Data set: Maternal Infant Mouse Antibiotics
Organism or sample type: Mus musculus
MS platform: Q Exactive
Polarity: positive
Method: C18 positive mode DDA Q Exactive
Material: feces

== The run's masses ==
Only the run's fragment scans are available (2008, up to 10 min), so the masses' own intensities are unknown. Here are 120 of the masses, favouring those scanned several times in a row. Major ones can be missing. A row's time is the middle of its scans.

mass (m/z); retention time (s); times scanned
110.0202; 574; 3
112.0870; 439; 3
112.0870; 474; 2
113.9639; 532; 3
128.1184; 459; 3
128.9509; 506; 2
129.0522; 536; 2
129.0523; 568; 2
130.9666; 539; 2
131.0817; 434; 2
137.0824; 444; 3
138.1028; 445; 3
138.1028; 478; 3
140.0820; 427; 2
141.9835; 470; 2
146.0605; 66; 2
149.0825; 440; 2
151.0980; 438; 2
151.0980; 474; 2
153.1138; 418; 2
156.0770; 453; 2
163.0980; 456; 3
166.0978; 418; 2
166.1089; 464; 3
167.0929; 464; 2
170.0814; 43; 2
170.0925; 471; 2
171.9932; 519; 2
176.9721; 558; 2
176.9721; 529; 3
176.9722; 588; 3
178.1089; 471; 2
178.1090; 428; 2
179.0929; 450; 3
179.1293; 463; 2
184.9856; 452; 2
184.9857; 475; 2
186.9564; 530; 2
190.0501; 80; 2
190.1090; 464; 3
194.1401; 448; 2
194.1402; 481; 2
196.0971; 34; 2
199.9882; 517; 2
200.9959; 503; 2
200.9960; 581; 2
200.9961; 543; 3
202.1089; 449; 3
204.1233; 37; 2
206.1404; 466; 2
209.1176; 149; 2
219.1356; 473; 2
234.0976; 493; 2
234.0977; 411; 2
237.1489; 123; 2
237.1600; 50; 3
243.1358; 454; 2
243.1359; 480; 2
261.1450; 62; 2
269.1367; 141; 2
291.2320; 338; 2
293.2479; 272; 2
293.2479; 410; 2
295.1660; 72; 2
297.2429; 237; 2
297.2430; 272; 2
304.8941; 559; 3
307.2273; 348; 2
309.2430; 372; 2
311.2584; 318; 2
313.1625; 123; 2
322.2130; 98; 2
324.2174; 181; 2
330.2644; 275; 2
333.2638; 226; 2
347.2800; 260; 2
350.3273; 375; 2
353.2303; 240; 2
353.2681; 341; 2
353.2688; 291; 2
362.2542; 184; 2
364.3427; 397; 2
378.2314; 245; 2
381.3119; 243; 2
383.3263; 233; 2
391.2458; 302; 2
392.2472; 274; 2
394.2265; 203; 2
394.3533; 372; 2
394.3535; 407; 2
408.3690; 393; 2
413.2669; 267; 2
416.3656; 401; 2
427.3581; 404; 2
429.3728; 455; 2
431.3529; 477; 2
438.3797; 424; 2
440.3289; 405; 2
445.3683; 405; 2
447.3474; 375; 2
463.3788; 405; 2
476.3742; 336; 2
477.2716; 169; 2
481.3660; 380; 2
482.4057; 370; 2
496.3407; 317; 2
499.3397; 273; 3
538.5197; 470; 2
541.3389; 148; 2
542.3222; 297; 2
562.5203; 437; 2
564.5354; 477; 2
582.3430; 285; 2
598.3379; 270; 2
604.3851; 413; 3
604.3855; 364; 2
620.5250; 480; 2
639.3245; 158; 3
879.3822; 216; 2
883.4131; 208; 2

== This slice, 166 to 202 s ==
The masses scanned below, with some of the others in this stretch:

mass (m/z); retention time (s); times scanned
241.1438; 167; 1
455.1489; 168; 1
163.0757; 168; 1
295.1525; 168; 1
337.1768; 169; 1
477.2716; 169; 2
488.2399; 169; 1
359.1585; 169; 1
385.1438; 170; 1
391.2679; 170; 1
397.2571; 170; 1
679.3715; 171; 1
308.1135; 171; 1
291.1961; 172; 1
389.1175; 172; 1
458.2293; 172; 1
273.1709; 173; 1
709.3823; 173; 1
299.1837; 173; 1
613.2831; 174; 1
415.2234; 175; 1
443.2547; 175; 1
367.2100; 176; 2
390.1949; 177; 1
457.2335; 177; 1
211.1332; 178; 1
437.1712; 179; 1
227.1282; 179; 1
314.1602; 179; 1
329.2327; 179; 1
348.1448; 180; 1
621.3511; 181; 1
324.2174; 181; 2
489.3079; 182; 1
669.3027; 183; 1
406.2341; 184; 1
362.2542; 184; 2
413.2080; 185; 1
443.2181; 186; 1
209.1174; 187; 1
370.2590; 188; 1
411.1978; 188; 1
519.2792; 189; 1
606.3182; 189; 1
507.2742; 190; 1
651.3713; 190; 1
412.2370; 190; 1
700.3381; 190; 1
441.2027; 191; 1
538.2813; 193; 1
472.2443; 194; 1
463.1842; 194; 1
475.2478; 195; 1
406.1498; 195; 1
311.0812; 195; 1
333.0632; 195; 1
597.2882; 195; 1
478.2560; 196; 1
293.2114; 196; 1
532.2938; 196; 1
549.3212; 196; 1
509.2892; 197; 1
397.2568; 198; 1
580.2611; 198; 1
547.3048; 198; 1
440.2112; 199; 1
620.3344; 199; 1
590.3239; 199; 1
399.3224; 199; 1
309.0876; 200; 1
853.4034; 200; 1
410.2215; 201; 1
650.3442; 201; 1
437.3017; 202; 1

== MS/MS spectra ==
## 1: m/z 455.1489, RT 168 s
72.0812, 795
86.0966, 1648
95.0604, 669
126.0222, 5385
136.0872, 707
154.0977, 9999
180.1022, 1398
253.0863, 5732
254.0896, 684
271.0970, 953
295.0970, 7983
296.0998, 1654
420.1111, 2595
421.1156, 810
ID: Neutral losses: H2O + NH3 to 420.1111. By mass alone: 154.0977 C7H12N3O+, 136.0872 C7H10N3+, 95.0604 C5H7N2+, 86.0966 C5H12N+, 72.0812 C4H10N+. Commonly read as 86.0966 (leucine or isoleucine immonium), though other structures fit. No formula scored well. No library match.

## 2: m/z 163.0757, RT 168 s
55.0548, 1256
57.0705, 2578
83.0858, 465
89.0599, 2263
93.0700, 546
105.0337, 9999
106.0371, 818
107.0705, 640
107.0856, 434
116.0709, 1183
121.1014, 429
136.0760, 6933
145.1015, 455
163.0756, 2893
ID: Composition C10H11O2+; not identified further. May be an in-source fragment.

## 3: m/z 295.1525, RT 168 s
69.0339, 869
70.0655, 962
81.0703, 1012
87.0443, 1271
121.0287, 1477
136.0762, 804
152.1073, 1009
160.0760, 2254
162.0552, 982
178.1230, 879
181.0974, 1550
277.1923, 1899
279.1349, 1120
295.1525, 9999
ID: By mass alone: 152.1073 C9H14NO+, 136.0762 C8H10NO+, 87.0443 C4H7O2+, 81.0703 C6H9+, 70.0655 C4H8N+, 69.0339 C4H5O+. Commonly read as 136.0762 (tyrosine immonium), 70.0655 (proline immonium), though other structures fit. No formula scored well. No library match.

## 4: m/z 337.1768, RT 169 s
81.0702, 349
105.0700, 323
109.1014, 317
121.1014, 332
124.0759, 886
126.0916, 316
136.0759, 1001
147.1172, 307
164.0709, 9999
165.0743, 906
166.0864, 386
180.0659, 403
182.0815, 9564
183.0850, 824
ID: C17H25N2O5+; most likely C17H24N2O5 as [M+H]+. No structure assigned. This scan alone may not settle the call.
Annotated peaks:
  124.0759: C7H10NO+
  136.0759: C8H10NO+
  164.0709: C9H10NO2+ (C8H15NO3 lost)
  180.0659: C9H10NO3+ (C8H15NO2 lost)
  182.0815: C9H12NO3+ (C8H13NO2 lost)

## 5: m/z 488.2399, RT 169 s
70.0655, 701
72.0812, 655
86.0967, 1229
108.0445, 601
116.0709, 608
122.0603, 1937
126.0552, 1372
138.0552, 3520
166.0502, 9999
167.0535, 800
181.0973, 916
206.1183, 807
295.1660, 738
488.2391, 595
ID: By mass alone: 138.0552 C7H8NO2+, 126.0552 C6H8NO2+, 122.0603 C7H8NO+, 116.0709 C5H10NO2+, 108.0445 C6H6NO+, 86.0967 C5H12N+, 72.0812 C4H10N+, 70.0655 C4H8N+. Tentative formulas, best first: C25H34N3O7+ 0.48. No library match.

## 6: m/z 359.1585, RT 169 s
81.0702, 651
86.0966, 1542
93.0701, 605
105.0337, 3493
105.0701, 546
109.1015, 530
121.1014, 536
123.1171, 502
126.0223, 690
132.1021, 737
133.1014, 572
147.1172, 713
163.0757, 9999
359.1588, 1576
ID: Comes out with scan 4, and together they fit one molecule, C17H24N2O5, as [M+H]+ there and [M+Na]+ here. So this ion is probably C17H24N2NaO5+.
Annotated peaks:
  81.0702: C6H9+
  86.0966: C5H12N+
  93.0701: C7H9+
  105.0337: C7H5O+
  105.0701: C8H9+
  109.1015: C8H13+
  123.1171: C9H15+
  132.1021: C6H14NO2+
  133.1014: C10H13+
  147.1172: C11H15+
  163.0757: C10H11O2+ (C7H13N2NaO3 lost)
  359.1588: C17H24N2NaO5+ precursor

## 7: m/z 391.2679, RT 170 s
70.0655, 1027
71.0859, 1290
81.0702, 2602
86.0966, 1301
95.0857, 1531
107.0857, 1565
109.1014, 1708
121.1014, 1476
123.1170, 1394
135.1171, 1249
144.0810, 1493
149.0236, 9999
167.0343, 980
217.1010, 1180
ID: By mass alone: 144.0810 C10H10N+, 135.1171 C10H15+, 123.1170 C9H15+, 109.1014 C8H13+, 107.0857 C8H11+, 95.0857 C7H11+, 86.0966 C5H12N+, 81.0702 C6H9+, 71.0859 C5H11+, 70.0655 C4H8N+. No formula scored well. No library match.

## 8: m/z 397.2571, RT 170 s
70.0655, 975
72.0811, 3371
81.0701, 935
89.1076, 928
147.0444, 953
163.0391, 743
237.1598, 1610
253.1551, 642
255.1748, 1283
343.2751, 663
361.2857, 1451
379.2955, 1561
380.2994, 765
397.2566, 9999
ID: By mass alone: 89.1076 C4H13N2+, 81.0701 C6H9+, 72.0811 C4H10N+, 70.0655 C4H8N+. Commonly read as 70.0655 (proline immonium), though other structures fit. No formula scored well. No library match.

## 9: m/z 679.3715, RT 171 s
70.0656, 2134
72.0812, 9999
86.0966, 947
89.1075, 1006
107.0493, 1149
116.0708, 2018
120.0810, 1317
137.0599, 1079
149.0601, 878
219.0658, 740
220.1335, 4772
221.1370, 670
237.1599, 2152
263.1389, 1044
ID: By mass alone: 137.0599 C8H9O2+, 120.0810 C8H10N+, 116.0708 C5H10NO2+, 107.0493 C7H7O+, 89.1075 C4H13N2+, 86.0966 C5H12N+, 72.0812 C4H10N+, 70.0656 C4H8N+. Commonly read as 70.0656 (proline immonium), though other structures fit. No formula scored well. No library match.

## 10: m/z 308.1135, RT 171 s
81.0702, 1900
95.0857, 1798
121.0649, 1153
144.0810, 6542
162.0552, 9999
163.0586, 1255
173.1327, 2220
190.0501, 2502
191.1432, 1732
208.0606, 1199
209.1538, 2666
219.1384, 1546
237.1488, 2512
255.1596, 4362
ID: Neutral losses: C6H10O4 to 162.0552. By mass alone: 144.0810 C10H10N+, 121.0649 C8H9O+, 95.0857 C7H11+, 81.0702 C6H9+. No formula scored well. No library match.

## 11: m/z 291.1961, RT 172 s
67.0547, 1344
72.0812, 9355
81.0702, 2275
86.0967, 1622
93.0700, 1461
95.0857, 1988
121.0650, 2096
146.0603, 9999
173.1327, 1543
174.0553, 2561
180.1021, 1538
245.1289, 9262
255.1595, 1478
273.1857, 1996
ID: Neutral losses: H2O to 273.1857. By mass alone: 173.1327 C13H17+, 121.0650 C8H9O+, 95.0857 C7H11+, 93.0700 C7H9+, 86.0967 C5H12N+, 81.0702 C6H9+, 72.0812 C4H10N+, 67.0547 C5H7+. Commonly read as 86.0967 (leucine or isoleucine immonium), though other structures fit. No formula scored well. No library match.

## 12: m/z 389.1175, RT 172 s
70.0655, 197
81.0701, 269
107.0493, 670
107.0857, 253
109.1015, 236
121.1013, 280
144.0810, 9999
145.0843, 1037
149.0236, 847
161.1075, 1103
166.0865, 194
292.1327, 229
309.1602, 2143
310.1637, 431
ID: C19H21N2O5S+; most likely C19H20N2O5S as [M+H]+. No structure assigned.
Structure candidates for C19H20N2O5S [M+H]+, most likely first:
  O=C(CCc1ccc(OS(=O)(=O)O)cc1)NCCc1c[nH]c2ccccc12 (in silico), p=22%
  none of these, p=78%
Annotated peaks:
  107.0493: C7H7O+
  144.0810: C10H10N+
  149.0236: C8H5O3+
  161.1075: C10H13N2+
  309.1602: C19H21N2O2+ (SO3 lost)

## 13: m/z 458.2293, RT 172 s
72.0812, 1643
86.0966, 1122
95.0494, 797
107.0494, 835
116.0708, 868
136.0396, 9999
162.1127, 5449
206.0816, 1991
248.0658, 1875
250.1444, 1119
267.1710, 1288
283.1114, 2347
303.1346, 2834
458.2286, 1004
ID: Tentative formulas, best first: C24H32N3O6+ 0.65. Top candidate: [M+H]+ of C24H31N3O6. Assuming C24H32N3O6+: peaks explained: 303.1346 C16H19N2O4+, 283.1114 C21H15O+, 267.1710 C14H23N2O3+, 250.1444 C14H20NO3+, 206.0816 C11H12NO3+, 162.1127 C7H16NO3+, 136.0396 C7H6NO2+, 116.0708 C5H10NO2+, 107.0494 C7H7O+, 95.0494 C6H7O+, 86.0966 C5H12N+, 72.0812 C4H10N+. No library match.

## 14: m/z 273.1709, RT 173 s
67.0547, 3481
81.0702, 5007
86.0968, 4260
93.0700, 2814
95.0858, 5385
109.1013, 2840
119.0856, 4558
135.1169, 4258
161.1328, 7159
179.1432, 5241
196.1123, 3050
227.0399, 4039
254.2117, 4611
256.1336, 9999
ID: By mass alone: 135.1169 C10H15+, 109.1013 C8H13+, 95.0858 C7H11+, 93.0700 C7H9+, 86.0968 C5H12N+, 81.0702 C6H9+, 67.0547 C5H7+. Commonly read as 86.0968 (leucine or isoleucine immonium), though other structures fit. No formula scored well. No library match.

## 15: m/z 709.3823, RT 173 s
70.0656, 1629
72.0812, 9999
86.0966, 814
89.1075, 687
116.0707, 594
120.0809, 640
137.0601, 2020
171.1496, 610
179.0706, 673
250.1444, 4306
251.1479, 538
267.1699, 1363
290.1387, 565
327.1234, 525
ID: By mass alone: 171.1496 C9H19N2O+, 137.0601 C8H9O2+, 120.0809 C8H10N+, 116.0707 C5H10NO2+, 89.1075 C4H13N2+, 86.0966 C5H12N+, 72.0812 C4H10N+, 70.0656 C4H8N+. Commonly read as 70.0656 (proline immonium), though other structures fit. No formula scored well. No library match.

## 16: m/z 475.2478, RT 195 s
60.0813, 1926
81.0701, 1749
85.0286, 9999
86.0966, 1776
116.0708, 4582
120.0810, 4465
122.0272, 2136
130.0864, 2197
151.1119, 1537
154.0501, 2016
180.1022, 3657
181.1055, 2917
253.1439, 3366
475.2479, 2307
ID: C22H39N2O7S+; most likely C22H38N2O7S as [M+H]+. No structure assigned. This scan alone may not settle the call.
Structure candidates for C22H38N2O7S [M+H]+, most likely first:
  CCCCCC=CC(CC(=O)OC(CC(=O)[O-])C[N+](C)(C)C)SCC(NC(C)=O)C(=O)O (in silico), p=11%
  none of these, p=89%
Annotated peaks:
  60.0813: C3H10N+
  81.0701: C6H9+
  85.0286: C4H5O2+
  86.0966: C5H12N+
  116.0708: C5H10NO2+
  120.0810: C8H10N+
  122.0272: C3H8NO2S+
  130.0864: C6H12NO2+
  151.1119: C10H15O+
  154.0501: C7H8NO3+
  180.1022: C10H14NO2+
  181.1055: C11H17S+
  253.1439: C14H21O4+
  475.2479: C22H39N2O7S+ precursor

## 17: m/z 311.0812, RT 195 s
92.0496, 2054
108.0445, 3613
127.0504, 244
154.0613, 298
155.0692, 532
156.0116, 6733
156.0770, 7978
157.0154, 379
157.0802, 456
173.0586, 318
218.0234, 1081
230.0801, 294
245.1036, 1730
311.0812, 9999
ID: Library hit: Sulfadimethoxine; C12H14N4O4S; [M+H]+; COc1cc(NS(=O)(=O)c2ccc(N)cc2)nc(OC)n1. The isomer Sulfadoxine (COc1ncnc(NS(=O)(=O)c2ccc(N)cc2)c1OC) fits about as well. (Benzenoids > Benzene and substituted derivatives).
Annotated peaks:
  92.0496: C6H6N+
  108.0445: C6H6NO+
  127.0504: C5H7N2O2+ (C7H8N2O2S lost)
  154.0613: C6H8N3O2+ (C6H7NO2S lost)
  156.0116: C6H6NO2S+ (C6H9N3O2 lost)
  156.0770: C6H10N3O2+ (C6H5NO2S lost)
  218.0234: C6H8N3O4S+ (C6H7N lost)
  245.1036: C12H13N4O2+ (H2O2S lost)
  311.0812: C12H15N4O4S+ precursor

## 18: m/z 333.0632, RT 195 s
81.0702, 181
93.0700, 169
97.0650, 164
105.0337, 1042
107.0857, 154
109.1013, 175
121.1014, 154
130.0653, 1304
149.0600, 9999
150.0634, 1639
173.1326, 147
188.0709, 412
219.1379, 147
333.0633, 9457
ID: Comes out with scan 17, and together they fit one molecule, C12H14N4O4S, as [M+H]+ there and [M+Na]+ here. [M+Na]+ of C12H14N4O4S, probably Sulfadimethoxine, COc1cc(NS(=O)(=O)c2ccc(N)cc2)nc(OC)n1. Class: Benzene and substituted derivatives. Another ion of the same compound would help confirm this.
Annotated peaks:
  105.0337: C7H5O+
  130.0653: C9H8N+
  149.0600: C9H9O2+ (C3H5N4NaO2S lost)
  188.0709: C11H10NO2+ (CH4N3NaO2S lost)
  333.0633: C12H14N4NaO4S+ precursor

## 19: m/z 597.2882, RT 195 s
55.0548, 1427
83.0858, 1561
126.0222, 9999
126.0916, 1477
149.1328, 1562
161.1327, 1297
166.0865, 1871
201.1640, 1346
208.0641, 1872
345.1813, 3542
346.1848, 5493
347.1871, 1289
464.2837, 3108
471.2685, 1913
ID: Likely Taurochenodeoxycholic acid 3-sulfate, CC(CCC(=O)NCCS(=O)(=O)O)C1CCC2C3C(O)CC4CC(OS(=O)(=O)O)CCC4(C)C3CCC12C or a close isomer (C26H45NO9S2, [M+NH4]+). Class: Steroids and steroid derivatives. This scan alone may not settle the call.
Structure candidates for C26H45NO9S2 [M+NH4]+, most likely first:
  Taurochenodeoxycholic acid 3-sulfate, CC(CCC(=O)NCCS(=O)(=O)O)C1CCC2C3C(O)CC4CC(OS(=O)(=O)O)CCC4(C)C3CCC12C, p=35%
  Taurochenodeoxycholic acid 7-sulfate, CC(CCC(=O)NCCS(=O)(=O)O)C1CCC2C3C(OS(=O)(=O)O)CC4CC(O)CCC4(C)C3CCC12C, p=11%
  taurodeoxycholic acid 3-sulfate, CC(CCC(=O)NCCS(=O)(=O)O)C1CCC2C3CCC4CC(OS(=O)(=O)O)CCC4(C)C3CC(O)C12C, p=8%
  none of these, p=46%
Annotated peaks:
  55.0548: C4H7+
  83.0858: C6H11+
  126.0222: C2H8NO3S+
  126.0916: C7H12NO+
  149.1328: C11H17+
  161.1327: C12H17+
  166.0865: C9H12NO2+
  201.1640: C15H21+
  208.0641: C7H14NO4S+

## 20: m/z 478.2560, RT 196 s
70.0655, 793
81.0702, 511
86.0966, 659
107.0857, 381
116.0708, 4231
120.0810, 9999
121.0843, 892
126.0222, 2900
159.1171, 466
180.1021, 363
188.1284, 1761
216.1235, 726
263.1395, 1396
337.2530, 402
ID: C24H36N3O7+; most likely C24H35N3O7 as [M+H]+. No structure assigned. This scan alone may not settle the call.
Annotated peaks:
  70.0655: C4H8N+
  81.0702: C6H9+
  86.0966: C5H12N+
  116.0708: C5H10NO2+
  120.0810: C8H10N+
  159.1171: C12H15+
  188.1284: C9H18NO3+
  216.1235: C10H18NO4+
  263.1395: C14H19N2O3+

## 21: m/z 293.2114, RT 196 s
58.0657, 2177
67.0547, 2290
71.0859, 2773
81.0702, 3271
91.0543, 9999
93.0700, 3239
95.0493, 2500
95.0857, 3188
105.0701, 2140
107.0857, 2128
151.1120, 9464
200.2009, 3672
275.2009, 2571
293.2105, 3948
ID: C18H29O3+; most likely C18H28O3 as [M+H]+. No structure assigned. Class: Fatty Acyls.
Annotated peaks:
  67.0547: C5H7+
  71.0859: C5H11+
  81.0702: C6H9+
  91.0543: C7H7+
  93.0700: C7H9+
  95.0493: C6H7O+ (C12H22O2 lost)
  95.0857: C7H11+ (C11H18O3 lost)
  105.0701: C8H9+ (C10H20O3 lost)
  107.0857: C8H11+ (C10H18O3 lost)
  151.1120: C10H15O+ (C8H14O2 lost)
  275.2009: C18H27O2+ (H2O lost)
  293.2105: C18H29O3+ precursor

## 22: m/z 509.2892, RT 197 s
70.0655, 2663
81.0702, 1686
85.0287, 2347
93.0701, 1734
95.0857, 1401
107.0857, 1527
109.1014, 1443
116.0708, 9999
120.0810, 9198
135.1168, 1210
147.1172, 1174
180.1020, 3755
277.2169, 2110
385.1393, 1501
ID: C23H45N2O8S+; most likely C23H44N2O8S as [M+H]+. No structure assigned. This scan alone may not settle the call.
Structure candidates for C23H44N2O8S [M+H]+, most likely first:
  C[N+](C)(C)CC(CC(=O)[O-])OC(=O)CCCCCCCCCCCCC(=O)NCCS(=O)(=O)O (in silico), p=12%
  none of these, p=88%
Annotated peaks:
  70.0655: C4H8N+
  81.0702: C6H9+
  85.0287: C4H5O2+
  93.0701: C7H9+
  95.0857: C7H11+
  107.0857: C8H11+
  109.1014: C8H13+
  116.0708: C5H10NO2+
  120.0810: C8H10N+
  135.1168: C10H15+
  147.1172: C11H15+
  180.1020: C10H14NO2+
  277.2169: C18H29O2+

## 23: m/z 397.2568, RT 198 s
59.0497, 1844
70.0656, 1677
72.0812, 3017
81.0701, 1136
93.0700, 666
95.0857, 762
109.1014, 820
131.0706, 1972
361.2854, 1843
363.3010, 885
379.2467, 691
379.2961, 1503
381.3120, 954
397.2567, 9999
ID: Neutral losses: H2O to 379.2467. By mass alone: 131.0706 C6H11O3+, 109.1014 C8H13+, 95.0857 C7H11+, 93.0700 C7H9+, 81.0701 C6H9+, 72.0812 C4H10N+, 70.0656 C4H8N+, 59.0497 C3H7O+. Commonly read as 70.0656 (proline immonium), though other structures fit. No formula scored well. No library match.

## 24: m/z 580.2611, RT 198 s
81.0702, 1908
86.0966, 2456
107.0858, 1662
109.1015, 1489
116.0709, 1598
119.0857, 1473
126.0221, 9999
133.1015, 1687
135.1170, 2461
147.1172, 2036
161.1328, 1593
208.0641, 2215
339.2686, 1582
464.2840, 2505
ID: Comes out with scan 19, and together they fit one molecule, C26H45NO9S2, as [M+NH4]+ there and [M+H]+ here. So this ion is probably C26H46NO9S2+.
Structure candidates for C26H45NO9S2 [M+H]+, most likely first:
  taurodeoxycholic acid 3-sulfate, CC(CCC(=O)NCCS(=O)(=O)O)C1CCC2C3CCC4CC(OS(=O)(=O)O)CCC4(C)C3CC(O)C12C, p=10%
  none of these, p=90%
Annotated peaks:
  81.0702: C6H9+
  86.0966: C5H12N+
  107.0858: C8H11+
  109.1015: C8H13+
  116.0709: C5H10NO2+
  119.0857: C9H11+
  126.0221: C2H8NO3S+
  133.1015: C10H13+
  135.1170: C10H15+
  147.1172: C11H15+
  161.1328: C12H17+
  208.0641: C7H14NO4S+
  339.2686: C24H35O+

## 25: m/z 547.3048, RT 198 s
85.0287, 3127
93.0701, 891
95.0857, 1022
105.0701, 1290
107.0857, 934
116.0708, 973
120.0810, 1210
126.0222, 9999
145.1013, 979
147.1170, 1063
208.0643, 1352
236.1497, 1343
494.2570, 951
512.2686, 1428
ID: C26H47N2O8S+; most likely C26H43NO8S as [M+NH4]+. No structure assigned.
Annotated peaks:
  85.0287: C4H5O2+
  93.0701: C7H9+
  95.0857: C7H11+
  105.0701: C8H9+
  107.0857: C8H11+
  116.0708: C5H10NO2+
  120.0810: C8H10N+
  126.0222: C2H8NO3S+
  145.1013: C11H13+
  147.1170: C11H15+
  208.0643: C7H14NO4S+
  236.1497: C10H22NO5+
  494.2570: C26H40NO6S+ (2 H2O + NH3 lost)
  512.2686: C26H42NO7S+ (H2O + NH3 lost)

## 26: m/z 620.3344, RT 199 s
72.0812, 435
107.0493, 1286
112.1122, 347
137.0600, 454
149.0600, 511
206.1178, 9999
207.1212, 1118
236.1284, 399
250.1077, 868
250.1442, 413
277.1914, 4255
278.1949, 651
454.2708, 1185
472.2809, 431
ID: Ion formula probably C35H46N3O7+. This scan alone may not settle the call.
Annotated peaks:
  72.0812: C4H10N+
  107.0493: C7H7O+
  137.0600: C8H9O2+
  149.0600: C9H9O2+
  206.1178: C12H16NO2+
  250.1077: C13H16NO4+
  250.1442: C14H20NO3+
  277.1914: C16H25N2O2+
  454.2708: C26H36N3O4+ (C9H10O3 lost)
  472.2809: C26H38N3O5+ (C9H8O2 lost)

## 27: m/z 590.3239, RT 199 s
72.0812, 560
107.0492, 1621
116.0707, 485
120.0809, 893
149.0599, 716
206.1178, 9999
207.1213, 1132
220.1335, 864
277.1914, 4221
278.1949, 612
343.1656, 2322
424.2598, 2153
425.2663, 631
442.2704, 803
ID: By mass alone: 120.0809 C8H10N+, 107.0492 C7H7O+, 72.0812 C4H10N+. Tentative formulas, best first: C34H44N3O6+ 0.10. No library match.

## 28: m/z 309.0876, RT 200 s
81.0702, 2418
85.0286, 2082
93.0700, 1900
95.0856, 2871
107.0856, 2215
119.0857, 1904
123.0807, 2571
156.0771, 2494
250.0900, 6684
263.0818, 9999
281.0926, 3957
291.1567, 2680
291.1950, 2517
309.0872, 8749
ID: Ion formula probably C17H13N2O4+.

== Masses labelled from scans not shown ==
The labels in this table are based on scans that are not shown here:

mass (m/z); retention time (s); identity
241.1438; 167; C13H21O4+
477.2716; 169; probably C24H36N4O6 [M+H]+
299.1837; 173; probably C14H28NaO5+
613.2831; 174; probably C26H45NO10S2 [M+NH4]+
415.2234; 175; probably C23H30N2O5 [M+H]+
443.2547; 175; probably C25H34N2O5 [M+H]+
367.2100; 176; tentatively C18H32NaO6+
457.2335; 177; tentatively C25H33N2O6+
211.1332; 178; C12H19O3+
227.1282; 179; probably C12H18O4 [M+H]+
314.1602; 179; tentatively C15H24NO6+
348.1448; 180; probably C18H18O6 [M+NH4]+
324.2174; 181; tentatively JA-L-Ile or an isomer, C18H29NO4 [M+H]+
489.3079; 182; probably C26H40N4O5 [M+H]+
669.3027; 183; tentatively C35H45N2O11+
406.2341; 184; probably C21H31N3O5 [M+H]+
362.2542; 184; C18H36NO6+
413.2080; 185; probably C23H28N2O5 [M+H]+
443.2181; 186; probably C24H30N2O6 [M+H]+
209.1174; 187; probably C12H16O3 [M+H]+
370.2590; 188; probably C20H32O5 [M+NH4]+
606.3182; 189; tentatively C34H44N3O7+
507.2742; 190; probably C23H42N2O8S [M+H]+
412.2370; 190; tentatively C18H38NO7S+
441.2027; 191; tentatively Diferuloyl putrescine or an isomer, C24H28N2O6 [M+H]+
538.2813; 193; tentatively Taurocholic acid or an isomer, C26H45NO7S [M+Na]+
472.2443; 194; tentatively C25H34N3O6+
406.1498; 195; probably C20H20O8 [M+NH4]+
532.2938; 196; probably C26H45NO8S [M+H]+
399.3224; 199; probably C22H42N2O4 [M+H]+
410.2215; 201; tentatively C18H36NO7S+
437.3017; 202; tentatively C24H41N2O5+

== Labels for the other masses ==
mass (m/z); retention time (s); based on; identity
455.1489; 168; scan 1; no label
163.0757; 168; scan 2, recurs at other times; probably C10H11O2+ (perhaps background, or a peak's tail)
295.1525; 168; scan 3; no label
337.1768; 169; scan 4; probably C17H24N2O5 [M+H]+
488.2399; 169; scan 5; no label
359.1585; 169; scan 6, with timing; probably [M+Na]+ of the molecule that gives 337.1768 (C17H24N2O5)
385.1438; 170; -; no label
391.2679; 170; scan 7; no label
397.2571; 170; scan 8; no label
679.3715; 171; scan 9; no label
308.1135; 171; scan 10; no label
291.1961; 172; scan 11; no label
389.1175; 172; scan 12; probably C19H20N2O5S [M+H]+
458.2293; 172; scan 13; no label
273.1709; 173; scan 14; no label
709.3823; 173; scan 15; no label
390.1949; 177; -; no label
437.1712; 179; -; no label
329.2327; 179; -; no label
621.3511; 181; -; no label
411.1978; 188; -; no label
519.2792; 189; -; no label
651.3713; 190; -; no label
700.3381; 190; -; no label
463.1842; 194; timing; probably [M+Na]+ of the molecule that gives 441.2027 (tentatively Diferuloyl putrescine or an isomer)
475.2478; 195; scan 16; probably C22H38N2O7S [M+H]+
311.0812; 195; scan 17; putatively Sulfadimethoxine or an isomer, C12H14N4O4S [M+H]+, often an added standard
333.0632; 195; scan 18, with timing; probably [M+Na]+ of the molecule that gives 311.0812 (putatively Sulfadimethoxine or an isomer), often an added standard
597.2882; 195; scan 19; likely Taurochenodeoxycholic acid 3-sulfate or an isomer, C26H45NO9S2 [M+NH4]+
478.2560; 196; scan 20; probably C24H35N3O7 [M+H]+
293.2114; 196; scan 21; probably C18H28O3 [M+H]+
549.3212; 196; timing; probably [M+NH4]+ of the molecule that gives 532.2938 (C26H45NO8S)
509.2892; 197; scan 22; probably C23H44N2O8S [M+H]+
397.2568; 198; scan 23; no label
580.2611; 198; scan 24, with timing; probably [M+H]+ of the molecule that gives 597.2882 (likely Taurochenodeoxycholic acid 3-sulfate or an isomer)
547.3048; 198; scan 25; probably C26H43NO8S [M+NH4]+
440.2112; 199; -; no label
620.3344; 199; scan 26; tentatively C35H46N3O7+
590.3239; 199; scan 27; no label
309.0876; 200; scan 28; tentatively C17H13N2O4+
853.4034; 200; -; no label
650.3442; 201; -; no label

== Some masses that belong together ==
- At 169 s, 2 masses probably come from one molecule, C17H24N2O5: 337.1768 [M+H]+ and 359.1585 [M+Na]+.
- At 191 s, 2 masses probably come from one molecule, tentatively Diferuloyl putrescine or an isomer (C24H28N2O6): 441.2027 [M+H]+ and 463.1842 [M+Na]+.
- At 195 s, 2 masses probably come from one molecule, putatively Sulfadimethoxine or an isomer (C12H14N4O4S), often an added standard: 311.0812 [M+H]+ and 333.0632 [M+Na]+.
- At 195 s, 2 masses probably come from one molecule, likely Taurochenodeoxycholic acid 3-sulfate or an isomer (C26H45NO9S2): 597.2882 [M+NH4]+ and 580.2611 [M+H]+.
- At 196 s, 2 masses probably come from one molecule, C26H45NO8S: 532.2938 [M+H]+ and 549.3212 [M+NH4]+.